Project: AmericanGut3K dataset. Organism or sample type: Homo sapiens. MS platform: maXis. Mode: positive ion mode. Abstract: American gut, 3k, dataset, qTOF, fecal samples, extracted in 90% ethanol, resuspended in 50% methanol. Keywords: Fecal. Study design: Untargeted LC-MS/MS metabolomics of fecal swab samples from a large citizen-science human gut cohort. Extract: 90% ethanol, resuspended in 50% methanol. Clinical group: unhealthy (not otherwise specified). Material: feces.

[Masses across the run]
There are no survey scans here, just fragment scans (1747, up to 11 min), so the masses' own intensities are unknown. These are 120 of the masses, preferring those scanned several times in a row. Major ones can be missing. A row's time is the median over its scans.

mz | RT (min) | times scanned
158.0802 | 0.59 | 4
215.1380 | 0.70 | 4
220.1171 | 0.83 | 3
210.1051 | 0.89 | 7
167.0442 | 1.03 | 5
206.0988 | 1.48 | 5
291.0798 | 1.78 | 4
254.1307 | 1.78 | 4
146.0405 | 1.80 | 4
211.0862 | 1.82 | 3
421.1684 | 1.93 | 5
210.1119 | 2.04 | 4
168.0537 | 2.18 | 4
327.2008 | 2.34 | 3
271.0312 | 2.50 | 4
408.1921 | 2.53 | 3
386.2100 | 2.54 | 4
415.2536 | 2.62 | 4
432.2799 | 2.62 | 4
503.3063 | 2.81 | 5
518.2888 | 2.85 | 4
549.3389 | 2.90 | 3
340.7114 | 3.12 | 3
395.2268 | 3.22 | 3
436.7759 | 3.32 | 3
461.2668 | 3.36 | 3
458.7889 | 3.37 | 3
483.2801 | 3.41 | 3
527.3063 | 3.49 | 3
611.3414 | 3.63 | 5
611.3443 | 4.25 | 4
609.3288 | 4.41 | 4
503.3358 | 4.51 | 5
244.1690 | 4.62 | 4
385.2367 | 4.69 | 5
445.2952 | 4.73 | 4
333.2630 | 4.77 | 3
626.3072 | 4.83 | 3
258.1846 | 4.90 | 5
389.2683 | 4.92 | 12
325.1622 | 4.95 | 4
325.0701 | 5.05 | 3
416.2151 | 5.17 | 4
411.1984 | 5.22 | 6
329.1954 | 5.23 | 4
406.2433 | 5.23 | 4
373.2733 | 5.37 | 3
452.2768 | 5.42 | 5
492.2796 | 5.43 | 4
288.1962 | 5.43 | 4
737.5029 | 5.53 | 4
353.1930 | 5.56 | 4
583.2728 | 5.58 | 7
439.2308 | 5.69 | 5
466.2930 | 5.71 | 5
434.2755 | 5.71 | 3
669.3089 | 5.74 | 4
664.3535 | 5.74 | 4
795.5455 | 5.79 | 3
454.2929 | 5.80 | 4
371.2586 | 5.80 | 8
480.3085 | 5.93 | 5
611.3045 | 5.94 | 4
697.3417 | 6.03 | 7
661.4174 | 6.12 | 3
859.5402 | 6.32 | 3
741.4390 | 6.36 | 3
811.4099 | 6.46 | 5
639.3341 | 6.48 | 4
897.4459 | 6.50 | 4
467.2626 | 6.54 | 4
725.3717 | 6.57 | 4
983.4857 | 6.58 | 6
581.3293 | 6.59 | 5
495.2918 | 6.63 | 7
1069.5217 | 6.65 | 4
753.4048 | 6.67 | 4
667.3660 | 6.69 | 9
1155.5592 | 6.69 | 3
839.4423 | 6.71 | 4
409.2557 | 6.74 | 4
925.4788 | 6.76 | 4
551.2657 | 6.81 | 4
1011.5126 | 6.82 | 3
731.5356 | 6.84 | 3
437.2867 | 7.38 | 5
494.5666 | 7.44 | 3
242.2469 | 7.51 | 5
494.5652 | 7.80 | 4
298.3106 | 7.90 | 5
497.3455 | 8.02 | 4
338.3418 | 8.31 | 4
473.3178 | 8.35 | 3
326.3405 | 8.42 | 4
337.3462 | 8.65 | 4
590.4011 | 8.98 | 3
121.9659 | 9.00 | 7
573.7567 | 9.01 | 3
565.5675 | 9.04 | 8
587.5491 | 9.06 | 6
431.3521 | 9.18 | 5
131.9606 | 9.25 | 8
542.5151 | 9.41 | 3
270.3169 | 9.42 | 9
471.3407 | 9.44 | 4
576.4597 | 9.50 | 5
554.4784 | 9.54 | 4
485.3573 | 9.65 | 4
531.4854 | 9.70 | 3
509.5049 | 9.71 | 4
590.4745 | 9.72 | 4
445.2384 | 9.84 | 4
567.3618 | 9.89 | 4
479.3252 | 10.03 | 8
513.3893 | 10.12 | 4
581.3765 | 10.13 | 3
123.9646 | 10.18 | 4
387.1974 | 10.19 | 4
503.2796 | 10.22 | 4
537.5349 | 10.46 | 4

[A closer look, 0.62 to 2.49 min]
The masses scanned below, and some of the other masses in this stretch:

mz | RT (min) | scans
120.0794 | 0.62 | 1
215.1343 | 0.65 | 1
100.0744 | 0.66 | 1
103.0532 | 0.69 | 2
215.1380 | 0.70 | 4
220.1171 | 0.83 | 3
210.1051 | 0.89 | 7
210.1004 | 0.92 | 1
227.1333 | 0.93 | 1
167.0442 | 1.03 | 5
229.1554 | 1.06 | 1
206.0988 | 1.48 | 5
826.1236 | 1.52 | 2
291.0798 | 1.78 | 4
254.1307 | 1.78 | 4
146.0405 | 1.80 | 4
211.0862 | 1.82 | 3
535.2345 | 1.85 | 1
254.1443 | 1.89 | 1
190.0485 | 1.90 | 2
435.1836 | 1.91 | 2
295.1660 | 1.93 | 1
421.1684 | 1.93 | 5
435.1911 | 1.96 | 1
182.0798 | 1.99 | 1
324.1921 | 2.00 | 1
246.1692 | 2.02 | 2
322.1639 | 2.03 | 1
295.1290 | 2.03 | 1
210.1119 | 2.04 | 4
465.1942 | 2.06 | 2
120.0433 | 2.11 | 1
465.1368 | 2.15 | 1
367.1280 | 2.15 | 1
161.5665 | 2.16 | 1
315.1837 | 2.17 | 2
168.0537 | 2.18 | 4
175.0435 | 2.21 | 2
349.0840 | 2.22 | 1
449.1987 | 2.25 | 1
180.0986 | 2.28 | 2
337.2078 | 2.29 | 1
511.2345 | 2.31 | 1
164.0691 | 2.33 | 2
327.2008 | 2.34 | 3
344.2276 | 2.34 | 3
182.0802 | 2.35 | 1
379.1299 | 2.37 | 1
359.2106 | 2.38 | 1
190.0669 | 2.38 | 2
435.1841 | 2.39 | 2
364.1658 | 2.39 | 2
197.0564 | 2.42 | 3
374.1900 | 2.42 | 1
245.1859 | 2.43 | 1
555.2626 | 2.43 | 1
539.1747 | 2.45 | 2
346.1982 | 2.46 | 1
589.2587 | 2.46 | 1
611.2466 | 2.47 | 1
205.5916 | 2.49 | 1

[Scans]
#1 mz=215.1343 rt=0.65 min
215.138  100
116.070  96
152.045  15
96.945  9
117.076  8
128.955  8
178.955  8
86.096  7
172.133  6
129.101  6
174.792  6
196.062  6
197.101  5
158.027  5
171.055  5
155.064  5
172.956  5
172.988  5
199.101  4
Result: Low-mass fragments fit 86.096 C5H12N+.

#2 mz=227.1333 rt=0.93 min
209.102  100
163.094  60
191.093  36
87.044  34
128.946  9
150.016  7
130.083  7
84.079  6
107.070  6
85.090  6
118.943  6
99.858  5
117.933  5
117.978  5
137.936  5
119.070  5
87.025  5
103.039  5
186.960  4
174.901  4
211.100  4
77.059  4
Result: No confident match or formula.

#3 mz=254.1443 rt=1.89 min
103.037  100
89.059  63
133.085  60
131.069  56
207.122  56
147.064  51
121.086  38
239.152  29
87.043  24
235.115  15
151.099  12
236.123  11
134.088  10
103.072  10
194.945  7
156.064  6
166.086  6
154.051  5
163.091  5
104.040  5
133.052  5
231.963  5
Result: No annotation.

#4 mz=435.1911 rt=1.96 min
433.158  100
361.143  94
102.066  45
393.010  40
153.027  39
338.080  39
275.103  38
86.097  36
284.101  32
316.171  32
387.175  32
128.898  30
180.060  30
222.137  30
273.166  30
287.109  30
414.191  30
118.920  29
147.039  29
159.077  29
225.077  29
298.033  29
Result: Low-mass fragments fit 86.097 C5H12N+. Possible markers: 86.097 (leucine or isoleucine immonium).

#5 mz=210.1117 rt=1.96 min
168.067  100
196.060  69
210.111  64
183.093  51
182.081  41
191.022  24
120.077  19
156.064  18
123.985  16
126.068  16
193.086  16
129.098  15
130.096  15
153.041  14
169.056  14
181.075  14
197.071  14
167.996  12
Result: Tentative composition C11H16NO3+. This scan alone may not settle the call.

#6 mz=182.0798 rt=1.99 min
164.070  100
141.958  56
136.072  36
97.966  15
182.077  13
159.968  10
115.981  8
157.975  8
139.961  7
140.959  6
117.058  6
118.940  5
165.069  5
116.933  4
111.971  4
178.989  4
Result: Ion formula C9H12NO3+; adduct and structure open. This scan alone may not settle the call.

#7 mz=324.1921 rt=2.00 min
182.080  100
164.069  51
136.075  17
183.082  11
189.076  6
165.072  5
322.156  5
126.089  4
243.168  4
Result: Tentative composition C16H26N3O4+. Estimated probability 0.76.
Peaks:
m/z 136.075 C8H10NO+
m/z 164.069 C9H10NO2+
m/z 182.080 C9H12NO3+

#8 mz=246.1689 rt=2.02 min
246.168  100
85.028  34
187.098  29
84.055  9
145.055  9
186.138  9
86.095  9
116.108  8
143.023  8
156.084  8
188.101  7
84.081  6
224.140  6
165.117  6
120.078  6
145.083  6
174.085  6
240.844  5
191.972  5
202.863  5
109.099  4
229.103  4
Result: Tentative composition C12H24NO4+.

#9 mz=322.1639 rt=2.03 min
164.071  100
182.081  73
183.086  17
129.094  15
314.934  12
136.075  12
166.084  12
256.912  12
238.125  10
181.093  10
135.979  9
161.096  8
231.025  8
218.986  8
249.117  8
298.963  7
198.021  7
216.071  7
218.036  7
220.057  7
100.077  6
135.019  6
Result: Tentative composition C17H24NO5+. Estimated probability 0.60.
Peaks:
m/z 136.075 C8H10NO+
m/z 161.096 C11H13O+
m/z 164.071 C9H10NO2+
m/z 182.081 C9H12NO3+
Ranked candidates for C17H23NO5 [M+H]+:
CC(C)(C)OC(=O)NCC(=O)c1ccc2c(c1)COC(C)(C)O2 (12%)
CC(C)(C)OC(=O)N1C(c2ccccc2)C(C(=O)O)OC1(C)C (7%)
CNCC(=O)c1ccc(OC(=O)C(C)C)c(OC(=O)C(C)C)c1 (in silico) (5%)
[2-butanoyloxy-4-[2-(methylamino)acetyl]phenyl] butanoate, CCCC(=O)Oc1ccc(C(=O)CNC)cc1OC(=O)CCC (4%)
something else (72%)

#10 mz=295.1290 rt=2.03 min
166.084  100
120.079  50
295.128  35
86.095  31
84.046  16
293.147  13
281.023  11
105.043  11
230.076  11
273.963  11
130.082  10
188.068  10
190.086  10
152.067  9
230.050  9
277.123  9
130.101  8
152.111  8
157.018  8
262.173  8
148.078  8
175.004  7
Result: Ion formula C14H19N2O5+; adduct and structure open. This scan alone may not settle the call.

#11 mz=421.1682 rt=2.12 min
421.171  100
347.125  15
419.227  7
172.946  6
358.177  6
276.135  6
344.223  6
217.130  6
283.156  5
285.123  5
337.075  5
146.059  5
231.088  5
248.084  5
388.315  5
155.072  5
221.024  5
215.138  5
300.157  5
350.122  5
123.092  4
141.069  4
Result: Low-mass fragments fit 141.069 C11H9+, 123.092 C7H11N2+.

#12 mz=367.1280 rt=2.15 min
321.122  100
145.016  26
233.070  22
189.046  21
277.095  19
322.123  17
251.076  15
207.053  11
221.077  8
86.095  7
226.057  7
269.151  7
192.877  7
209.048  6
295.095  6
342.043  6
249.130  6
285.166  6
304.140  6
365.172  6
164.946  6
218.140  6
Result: Tentative composition C20H19N2O5+. Estimated probability 0.58.
Peaks:
m/z 207.053 C10H9NO4+•
m/z 233.070 C15H9N2O+
m/z 277.095 C17H13N2O2+ loss of C3H6O3
m/z 295.095 C18H15O4+ loss of C2H4N2O
m/z 321.122 C19H17N2O3+ loss of CH2O2

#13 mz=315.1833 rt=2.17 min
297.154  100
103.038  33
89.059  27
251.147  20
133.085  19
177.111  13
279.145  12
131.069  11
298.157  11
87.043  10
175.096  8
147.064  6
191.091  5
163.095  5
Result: Reads as magnesium adduct ion (MgC15H31O3S+). Estimated probability 0.50.

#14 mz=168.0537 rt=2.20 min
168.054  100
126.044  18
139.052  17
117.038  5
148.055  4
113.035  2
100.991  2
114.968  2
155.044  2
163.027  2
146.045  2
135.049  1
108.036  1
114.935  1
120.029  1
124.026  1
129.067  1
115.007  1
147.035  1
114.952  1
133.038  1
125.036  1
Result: Mass differences fit C2H2O to 126.044. Low-mass fragments fit 155.044 C6H7N2O3+.

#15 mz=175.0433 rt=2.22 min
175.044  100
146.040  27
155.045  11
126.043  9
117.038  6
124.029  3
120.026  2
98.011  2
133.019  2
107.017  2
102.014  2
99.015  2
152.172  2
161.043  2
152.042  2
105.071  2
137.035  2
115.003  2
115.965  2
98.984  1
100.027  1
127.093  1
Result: No annotation.

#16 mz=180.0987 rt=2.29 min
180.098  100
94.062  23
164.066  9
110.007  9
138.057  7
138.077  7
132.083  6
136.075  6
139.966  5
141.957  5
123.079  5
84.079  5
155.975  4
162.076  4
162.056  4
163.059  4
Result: Tentative composition C8H15NNaO2+. This scan alone may not settle the call.

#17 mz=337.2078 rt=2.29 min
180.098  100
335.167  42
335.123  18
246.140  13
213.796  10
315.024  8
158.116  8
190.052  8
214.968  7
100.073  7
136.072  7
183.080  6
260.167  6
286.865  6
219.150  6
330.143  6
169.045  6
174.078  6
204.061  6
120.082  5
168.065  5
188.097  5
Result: Tentative composition C16H30N2NaO4+. This scan alone may not settle the call. Estimated probability 0.87.
Peaks:
m/z 158.116 C8H16NO2+
m/z 168.065 C8H10NO3+
m/z 180.098 C8H15NNaO2+
m/z 183.080 C13H11O+
m/z 219.150 C13H19N2O+

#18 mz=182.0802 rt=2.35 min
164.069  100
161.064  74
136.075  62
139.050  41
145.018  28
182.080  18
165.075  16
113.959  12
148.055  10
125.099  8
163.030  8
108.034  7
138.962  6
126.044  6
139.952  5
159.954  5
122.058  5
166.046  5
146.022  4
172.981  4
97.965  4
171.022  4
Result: Tentative composition C9H12NO3+.

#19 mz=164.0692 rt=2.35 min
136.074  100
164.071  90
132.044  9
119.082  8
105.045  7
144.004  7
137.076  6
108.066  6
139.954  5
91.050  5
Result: Mass differences fit CO to 136.074.

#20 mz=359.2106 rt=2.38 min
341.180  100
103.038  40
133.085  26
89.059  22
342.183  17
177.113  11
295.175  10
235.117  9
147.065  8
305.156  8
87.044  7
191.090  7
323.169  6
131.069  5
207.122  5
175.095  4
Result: Reads as magnesium adduct ion (MgC17H35O4S+). Estimated probability 0.81.

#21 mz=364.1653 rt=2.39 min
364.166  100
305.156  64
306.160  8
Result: Ion formula C21H22N3O3+; adduct and structure open. This scan alone may not settle the call.

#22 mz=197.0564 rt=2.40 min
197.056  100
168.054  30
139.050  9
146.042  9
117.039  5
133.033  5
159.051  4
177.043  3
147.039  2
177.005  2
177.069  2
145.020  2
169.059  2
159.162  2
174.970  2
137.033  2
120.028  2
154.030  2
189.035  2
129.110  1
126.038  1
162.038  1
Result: Tentative composition C11H10NaO2+. This ion alone may not settle the call.

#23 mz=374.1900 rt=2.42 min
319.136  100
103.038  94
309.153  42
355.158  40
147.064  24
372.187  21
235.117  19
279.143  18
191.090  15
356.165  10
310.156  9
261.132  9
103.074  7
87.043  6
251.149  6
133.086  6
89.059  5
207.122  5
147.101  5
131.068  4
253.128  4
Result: Low-mass fragments fit 103.038 C4H7O3+, 89.059 C4H9O2+, 87.043 C4H7O2+. Formula candidates: C16H28N3O7+, score 0.21.

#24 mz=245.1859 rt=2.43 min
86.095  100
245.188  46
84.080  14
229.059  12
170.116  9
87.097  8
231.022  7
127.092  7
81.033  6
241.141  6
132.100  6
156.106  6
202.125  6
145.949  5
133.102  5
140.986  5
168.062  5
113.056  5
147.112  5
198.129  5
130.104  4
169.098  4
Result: Ion C12H25N2O3+, likely [M+H]+ of C12H24N2O3; structure open. Estimated probability 0.93. Class: Carboxylic acids and derivatives.
Peaks:
m/z 81.033 C5H5O+
m/z 84.080 C5H10N+
m/z 86.095 C5H12N+
m/z 147.112 C6H15N2O2+ loss of C6H10O
m/z 170.116 C9H16NO2+ loss of C3H9NO
m/z 245.188 precursor
Ranked candidates for C12H24N2O3 [M+H]+:
Leucylleucine, CC(C)CC(N)C(=O)NC(CC(C)C)C(=O)O (21%)
H-Leu-Ile-OH, CCC(C)C(NC(=O)C(N)CC(C)C)C(=O)O (6%)
something else (73%)

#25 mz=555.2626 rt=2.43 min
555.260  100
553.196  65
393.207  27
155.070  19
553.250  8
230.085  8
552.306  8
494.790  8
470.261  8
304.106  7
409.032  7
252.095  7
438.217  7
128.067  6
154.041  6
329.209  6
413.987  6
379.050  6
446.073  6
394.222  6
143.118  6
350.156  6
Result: Tentative composition C22H44NaO14+. This scan alone may not settle the call.

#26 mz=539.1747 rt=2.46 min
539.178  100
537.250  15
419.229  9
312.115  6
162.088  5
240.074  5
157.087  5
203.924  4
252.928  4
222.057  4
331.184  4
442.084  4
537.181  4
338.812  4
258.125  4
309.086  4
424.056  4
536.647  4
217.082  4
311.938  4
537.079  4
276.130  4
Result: Low-mass fragments fit 157.087 C8H13O3+.

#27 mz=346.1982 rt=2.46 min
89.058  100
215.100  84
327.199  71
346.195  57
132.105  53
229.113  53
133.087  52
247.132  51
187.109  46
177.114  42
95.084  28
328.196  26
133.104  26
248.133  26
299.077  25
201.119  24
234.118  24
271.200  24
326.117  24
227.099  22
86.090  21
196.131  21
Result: Tentative composition C15H28N3O6+. This scan alone may not settle the call.

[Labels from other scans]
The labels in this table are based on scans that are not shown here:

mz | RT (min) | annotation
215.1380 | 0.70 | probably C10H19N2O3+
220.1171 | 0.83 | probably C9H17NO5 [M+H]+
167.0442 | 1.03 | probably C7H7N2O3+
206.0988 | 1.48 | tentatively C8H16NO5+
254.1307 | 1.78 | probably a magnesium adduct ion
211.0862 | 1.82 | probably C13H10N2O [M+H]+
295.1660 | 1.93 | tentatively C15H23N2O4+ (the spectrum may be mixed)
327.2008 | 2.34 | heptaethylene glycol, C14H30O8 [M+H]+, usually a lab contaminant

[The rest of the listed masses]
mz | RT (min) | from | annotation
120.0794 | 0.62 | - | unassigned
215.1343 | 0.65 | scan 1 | unassigned
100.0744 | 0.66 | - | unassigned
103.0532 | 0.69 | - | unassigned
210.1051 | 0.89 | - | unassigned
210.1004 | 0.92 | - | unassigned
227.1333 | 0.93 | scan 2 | unassigned
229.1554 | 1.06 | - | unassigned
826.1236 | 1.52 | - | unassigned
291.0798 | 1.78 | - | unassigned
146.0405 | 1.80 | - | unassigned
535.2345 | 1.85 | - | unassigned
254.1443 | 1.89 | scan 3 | unassigned
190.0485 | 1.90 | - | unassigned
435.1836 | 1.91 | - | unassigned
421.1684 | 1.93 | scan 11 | unassigned
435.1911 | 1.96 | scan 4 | unassigned
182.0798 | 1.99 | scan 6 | probably C9H12NO3+
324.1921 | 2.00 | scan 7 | tentatively C16H26N3O4+
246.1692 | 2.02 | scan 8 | tentatively C12H24NO4+
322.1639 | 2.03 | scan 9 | tentatively C17H24NO5+
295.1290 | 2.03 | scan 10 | probably C14H19N2O5+
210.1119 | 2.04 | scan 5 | tentatively C11H16NO3+
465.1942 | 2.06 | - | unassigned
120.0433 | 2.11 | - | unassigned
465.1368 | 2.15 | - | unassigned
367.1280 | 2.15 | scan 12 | tentatively C20H19N2O5+
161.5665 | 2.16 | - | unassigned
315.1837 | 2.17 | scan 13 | probably a magnesium adduct ion, in a PEG-type series, so probably a contaminant
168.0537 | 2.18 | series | likely an ethoxylated polymer, in a series with steps of C2H4O
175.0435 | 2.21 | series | likely an ethoxylated polymer, in a series with steps of C2H4O
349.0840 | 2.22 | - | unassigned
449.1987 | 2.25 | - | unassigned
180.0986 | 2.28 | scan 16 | tentatively C8H15NNaO2+
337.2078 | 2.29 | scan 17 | tentatively C16H30N2NaO4+
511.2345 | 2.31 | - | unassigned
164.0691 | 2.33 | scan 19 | unassigned
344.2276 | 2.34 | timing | probably [M+NH4]+ of the molecule that gives 327.2008 (heptaethylene glycol), usually a lab contaminant
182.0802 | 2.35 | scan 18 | tentatively C9H12NO3+
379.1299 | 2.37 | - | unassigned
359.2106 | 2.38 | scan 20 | probably a magnesium adduct ion, in a PEG-type series, so probably a contaminant
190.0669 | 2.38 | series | likely an ethoxylated polymer, in a series with steps of C2H4O
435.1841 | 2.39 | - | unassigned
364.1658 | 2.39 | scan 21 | probably C21H22N3O3+
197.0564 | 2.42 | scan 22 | tentatively C11H10NaO2+, in a PEG-type series, so probably a contaminant
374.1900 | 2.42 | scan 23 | unassigned
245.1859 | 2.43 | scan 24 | probably C12H24N2O3 [M+H]+
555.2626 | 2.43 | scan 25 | tentatively C22H44NaO14+
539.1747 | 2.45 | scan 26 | unassigned
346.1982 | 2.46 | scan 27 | tentatively C15H28N3O6+
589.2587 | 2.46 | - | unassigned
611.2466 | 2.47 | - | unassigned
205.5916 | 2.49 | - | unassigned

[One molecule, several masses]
- At 2.34 min, 2 masses probably come from one molecule, heptaethylene glycol (C14H30O8), usually a lab contaminant: 327.2008 [M+H]+ and 344.2276 [M+NH4]+.